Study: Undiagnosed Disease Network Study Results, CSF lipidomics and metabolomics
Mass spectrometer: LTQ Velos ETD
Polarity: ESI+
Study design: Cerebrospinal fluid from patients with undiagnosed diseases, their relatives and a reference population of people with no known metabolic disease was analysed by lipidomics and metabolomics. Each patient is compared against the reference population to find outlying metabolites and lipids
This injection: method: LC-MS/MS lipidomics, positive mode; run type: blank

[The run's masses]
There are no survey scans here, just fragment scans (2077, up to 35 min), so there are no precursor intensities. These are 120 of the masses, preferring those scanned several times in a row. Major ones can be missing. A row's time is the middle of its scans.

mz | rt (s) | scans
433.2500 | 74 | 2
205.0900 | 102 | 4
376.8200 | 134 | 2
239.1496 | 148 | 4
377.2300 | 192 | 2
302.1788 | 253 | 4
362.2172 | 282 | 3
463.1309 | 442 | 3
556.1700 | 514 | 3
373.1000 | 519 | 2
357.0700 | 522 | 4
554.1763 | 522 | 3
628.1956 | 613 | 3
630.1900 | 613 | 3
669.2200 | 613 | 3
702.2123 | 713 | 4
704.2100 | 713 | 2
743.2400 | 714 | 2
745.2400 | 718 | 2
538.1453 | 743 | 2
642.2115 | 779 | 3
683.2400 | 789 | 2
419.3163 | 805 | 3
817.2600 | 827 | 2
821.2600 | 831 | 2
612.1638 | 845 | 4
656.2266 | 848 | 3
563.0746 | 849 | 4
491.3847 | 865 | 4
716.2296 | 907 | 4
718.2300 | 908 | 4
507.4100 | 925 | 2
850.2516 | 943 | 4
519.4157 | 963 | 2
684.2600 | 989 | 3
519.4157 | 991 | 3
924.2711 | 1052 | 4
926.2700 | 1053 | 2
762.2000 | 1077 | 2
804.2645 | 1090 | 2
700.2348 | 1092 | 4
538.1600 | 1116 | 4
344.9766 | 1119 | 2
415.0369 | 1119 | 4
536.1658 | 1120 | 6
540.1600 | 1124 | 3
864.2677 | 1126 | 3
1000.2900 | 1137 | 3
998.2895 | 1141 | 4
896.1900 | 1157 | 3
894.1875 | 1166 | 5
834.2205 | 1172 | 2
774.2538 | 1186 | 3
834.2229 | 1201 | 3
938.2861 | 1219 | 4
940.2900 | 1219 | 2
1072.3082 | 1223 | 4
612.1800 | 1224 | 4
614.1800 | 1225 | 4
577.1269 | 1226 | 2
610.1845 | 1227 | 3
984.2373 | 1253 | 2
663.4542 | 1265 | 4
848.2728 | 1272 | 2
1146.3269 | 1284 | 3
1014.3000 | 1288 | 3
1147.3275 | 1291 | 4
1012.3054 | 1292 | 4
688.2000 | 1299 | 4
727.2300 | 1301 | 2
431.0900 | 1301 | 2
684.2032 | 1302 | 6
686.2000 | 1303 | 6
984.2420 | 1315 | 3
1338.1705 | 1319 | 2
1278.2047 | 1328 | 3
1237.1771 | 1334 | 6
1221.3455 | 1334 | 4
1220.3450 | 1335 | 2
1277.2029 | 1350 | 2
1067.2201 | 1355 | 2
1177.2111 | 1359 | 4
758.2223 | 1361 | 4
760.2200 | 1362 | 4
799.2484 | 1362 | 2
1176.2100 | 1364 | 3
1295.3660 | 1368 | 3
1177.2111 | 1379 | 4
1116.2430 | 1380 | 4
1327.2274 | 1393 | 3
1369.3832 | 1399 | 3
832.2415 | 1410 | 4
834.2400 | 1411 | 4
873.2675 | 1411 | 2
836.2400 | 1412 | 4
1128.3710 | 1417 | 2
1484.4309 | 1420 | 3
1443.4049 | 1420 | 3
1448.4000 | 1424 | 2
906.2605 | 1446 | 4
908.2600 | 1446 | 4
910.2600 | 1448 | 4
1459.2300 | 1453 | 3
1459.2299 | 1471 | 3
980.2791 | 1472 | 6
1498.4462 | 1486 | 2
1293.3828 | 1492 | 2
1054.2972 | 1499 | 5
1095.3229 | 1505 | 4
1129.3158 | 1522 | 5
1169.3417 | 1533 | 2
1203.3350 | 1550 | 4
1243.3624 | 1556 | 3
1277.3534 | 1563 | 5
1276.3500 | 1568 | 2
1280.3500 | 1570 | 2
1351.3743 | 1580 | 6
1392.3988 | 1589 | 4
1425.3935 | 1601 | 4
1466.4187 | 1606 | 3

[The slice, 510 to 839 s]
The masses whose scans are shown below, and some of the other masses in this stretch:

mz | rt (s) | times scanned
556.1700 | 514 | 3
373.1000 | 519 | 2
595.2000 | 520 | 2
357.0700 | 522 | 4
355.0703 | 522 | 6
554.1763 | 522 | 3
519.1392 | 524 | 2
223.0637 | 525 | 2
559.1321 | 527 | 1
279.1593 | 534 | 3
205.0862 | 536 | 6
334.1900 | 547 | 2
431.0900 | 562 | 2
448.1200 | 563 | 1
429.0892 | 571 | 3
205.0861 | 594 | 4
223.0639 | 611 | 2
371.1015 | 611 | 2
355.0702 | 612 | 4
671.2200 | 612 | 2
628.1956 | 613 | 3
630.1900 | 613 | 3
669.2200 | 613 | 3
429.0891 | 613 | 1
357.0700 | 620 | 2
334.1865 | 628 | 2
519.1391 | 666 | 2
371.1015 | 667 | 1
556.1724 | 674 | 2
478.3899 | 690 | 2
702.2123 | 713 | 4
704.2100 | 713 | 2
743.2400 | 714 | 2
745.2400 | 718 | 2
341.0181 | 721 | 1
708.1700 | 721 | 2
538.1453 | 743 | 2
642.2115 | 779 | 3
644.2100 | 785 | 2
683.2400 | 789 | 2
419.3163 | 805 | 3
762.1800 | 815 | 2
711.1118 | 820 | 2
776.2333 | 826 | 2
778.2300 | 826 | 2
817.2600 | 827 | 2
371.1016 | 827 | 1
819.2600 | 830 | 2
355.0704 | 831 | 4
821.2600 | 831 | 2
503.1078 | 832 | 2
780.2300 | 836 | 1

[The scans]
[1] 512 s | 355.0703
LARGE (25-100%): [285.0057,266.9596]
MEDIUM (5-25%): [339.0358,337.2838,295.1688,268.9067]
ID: Reads as siloxane background ion. A better scan would help confirm this.

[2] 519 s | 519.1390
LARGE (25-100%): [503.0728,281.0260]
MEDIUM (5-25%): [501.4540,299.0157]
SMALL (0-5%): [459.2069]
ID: Reads as siloxane background ion. A better scan would help confirm this.

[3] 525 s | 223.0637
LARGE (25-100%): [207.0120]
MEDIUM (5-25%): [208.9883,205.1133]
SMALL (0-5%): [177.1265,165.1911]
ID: Reads as siloxane background ion. A better scan would help confirm this.

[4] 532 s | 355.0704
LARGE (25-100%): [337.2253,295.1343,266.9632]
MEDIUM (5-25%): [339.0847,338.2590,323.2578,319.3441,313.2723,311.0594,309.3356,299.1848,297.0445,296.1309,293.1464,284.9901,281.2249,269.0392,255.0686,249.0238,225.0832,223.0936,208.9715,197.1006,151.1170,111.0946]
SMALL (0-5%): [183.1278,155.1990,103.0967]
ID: Reads as siloxane background ion. A better scan would help confirm this.

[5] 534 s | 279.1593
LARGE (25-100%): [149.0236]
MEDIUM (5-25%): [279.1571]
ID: Likely formula C16H22O4 ([M+H]+, ion C16H23O4+). Class: Benzene and substituted derivatives.
Peak formulas, by exact mass: 149.0236: C8H5O3+; 279.1571: C16H23O4+ (precursor)
Candidates for C16H22O4 [M+H]+, with the chance of each: Octyl hydrogen phthalate, CCCCCCCCOC(=O)c1ccccc1C(=O)O: 0.25; Diisobutyl phthalate, CC(C)COC(=O)c1ccccc1C(=O)OCC(C)C: 0.05; Dibutyl phthalate, CCCCOC(=O)c1ccccc1C(=O)OCCCC: 0.05; something else: 0.65

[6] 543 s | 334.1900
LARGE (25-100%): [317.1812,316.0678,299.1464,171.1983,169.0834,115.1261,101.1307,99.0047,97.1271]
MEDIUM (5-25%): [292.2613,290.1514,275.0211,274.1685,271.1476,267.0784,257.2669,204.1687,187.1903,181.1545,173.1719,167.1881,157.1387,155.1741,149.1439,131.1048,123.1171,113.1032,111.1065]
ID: Losses from the precursor: C2H4O2 to 274.1685. Fragments with one fitting formula: 123.1171 C9H15+. No formula scored well. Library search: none.

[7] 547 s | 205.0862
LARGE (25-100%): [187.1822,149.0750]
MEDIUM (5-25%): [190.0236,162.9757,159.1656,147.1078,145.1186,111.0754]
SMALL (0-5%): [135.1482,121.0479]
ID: Ion formula probably C12H13O3+. A better scan would help confirm this. Some main peaks are unassigned, so the spectrum may be mixed.

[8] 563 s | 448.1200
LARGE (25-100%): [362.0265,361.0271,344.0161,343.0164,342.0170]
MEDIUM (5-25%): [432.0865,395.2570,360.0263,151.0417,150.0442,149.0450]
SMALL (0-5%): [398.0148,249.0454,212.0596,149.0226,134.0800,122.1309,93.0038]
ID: No formula scored well. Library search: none.

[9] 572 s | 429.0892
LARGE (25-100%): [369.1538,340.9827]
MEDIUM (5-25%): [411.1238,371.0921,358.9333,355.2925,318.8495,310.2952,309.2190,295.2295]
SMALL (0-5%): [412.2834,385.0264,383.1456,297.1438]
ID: Reads as siloxane background ion. A better scan would help confirm this.

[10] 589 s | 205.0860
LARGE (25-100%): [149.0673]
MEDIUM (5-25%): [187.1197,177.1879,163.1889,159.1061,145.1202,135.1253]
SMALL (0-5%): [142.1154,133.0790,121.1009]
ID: Ion formula probably C12H13O3+. A better scan would help confirm this. Some main peaks are unassigned, so the spectrum may be mixed.

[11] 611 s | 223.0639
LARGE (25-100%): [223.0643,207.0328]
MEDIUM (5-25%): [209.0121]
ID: Reads as siloxane background ion.

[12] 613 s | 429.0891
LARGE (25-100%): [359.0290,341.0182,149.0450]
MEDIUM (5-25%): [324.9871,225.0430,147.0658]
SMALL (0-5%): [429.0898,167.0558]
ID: Reads as siloxane background ion.

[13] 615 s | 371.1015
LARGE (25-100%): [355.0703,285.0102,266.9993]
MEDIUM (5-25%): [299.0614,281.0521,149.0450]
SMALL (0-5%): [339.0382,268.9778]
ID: Reads as siloxane background ion. A better scan would help confirm this.

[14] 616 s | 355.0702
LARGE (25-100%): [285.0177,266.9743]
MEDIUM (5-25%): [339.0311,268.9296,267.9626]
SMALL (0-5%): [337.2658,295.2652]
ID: Reads as siloxane background ion. A better scan would help confirm this.

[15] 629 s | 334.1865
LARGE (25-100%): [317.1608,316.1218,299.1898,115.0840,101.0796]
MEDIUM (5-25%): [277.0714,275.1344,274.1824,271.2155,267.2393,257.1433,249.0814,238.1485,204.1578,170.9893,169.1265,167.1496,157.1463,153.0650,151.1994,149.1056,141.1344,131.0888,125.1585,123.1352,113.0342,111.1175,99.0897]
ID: Losses from the precursor: NH3 to 317.1608. Fragments with one fitting formula: 113.0342 C4H5N2O2+, 111.1175 C8H15+. No formula scored well. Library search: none.

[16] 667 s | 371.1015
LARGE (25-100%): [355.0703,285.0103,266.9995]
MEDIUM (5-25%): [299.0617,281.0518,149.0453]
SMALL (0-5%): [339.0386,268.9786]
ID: Reads as siloxane background ion. A better scan would help confirm this.

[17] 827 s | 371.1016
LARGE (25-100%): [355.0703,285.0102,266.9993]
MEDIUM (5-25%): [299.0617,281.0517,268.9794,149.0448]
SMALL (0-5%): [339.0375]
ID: Reads as siloxane background ion. A better scan would help confirm this.

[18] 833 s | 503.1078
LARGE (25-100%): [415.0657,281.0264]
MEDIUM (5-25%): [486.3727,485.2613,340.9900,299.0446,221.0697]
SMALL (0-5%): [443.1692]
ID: Reads as siloxane background ion. A better scan would help confirm this.

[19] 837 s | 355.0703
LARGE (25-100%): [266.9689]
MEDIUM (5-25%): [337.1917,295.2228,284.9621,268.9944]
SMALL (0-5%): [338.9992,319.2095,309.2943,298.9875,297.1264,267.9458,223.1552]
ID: Reads as siloxane background ion. A better scan would help confirm this.

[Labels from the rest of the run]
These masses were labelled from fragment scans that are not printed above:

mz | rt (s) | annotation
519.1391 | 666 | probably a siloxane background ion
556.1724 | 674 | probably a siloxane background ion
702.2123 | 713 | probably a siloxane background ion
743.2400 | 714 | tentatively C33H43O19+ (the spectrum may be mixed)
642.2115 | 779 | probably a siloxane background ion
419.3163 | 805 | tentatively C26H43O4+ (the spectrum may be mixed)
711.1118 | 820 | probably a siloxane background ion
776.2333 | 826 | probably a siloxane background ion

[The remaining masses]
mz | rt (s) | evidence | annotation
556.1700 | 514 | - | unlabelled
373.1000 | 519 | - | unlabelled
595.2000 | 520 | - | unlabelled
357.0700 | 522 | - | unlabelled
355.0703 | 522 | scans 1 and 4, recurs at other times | probably a siloxane background ion (perhaps background, or a peak's tail)
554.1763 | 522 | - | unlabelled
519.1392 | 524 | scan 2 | probably a siloxane background ion
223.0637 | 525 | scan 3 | probably a siloxane background ion
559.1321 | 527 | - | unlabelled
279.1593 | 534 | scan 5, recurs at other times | probably C16H22O4 [M+H]+ (perhaps background, or a peak's tail)
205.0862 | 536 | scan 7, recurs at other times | tentatively C12H13O3+ (the spectrum may be mixed) (perhaps background, or a peak's tail)
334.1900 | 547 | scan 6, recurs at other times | unlabelled (perhaps background, or a peak's tail)
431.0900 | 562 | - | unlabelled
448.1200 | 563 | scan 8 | unlabelled
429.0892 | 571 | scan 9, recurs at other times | probably a siloxane background ion (perhaps background, or a peak's tail)
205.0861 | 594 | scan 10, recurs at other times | tentatively C12H13O3+ (the spectrum may be mixed) (perhaps background, or a peak's tail)
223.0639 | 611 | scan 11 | probably a siloxane background ion
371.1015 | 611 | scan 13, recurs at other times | probably a siloxane background ion (perhaps background, or a peak's tail)
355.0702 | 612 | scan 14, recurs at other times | probably a siloxane background ion (perhaps background, or a peak's tail)
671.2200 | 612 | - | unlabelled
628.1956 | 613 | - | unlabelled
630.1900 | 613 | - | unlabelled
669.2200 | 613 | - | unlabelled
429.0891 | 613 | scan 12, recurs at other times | probably a siloxane background ion (perhaps background, or a peak's tail)
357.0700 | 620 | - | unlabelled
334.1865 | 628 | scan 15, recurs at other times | unlabelled (perhaps background, or a peak's tail)
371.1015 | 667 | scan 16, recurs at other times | probably a siloxane background ion (perhaps background, or a peak's tail)
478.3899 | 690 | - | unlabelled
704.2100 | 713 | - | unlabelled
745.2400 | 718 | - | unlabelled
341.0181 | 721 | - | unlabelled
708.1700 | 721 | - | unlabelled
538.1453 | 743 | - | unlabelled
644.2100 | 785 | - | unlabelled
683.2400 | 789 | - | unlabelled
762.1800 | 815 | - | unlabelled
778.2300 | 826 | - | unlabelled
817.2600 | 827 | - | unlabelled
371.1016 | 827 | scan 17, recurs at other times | probably a siloxane background ion (perhaps background, or a peak's tail)
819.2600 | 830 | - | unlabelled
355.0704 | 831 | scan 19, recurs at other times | probably a siloxane background ion (perhaps background, or a peak's tail)
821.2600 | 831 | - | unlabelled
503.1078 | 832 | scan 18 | probably a siloxane background ion
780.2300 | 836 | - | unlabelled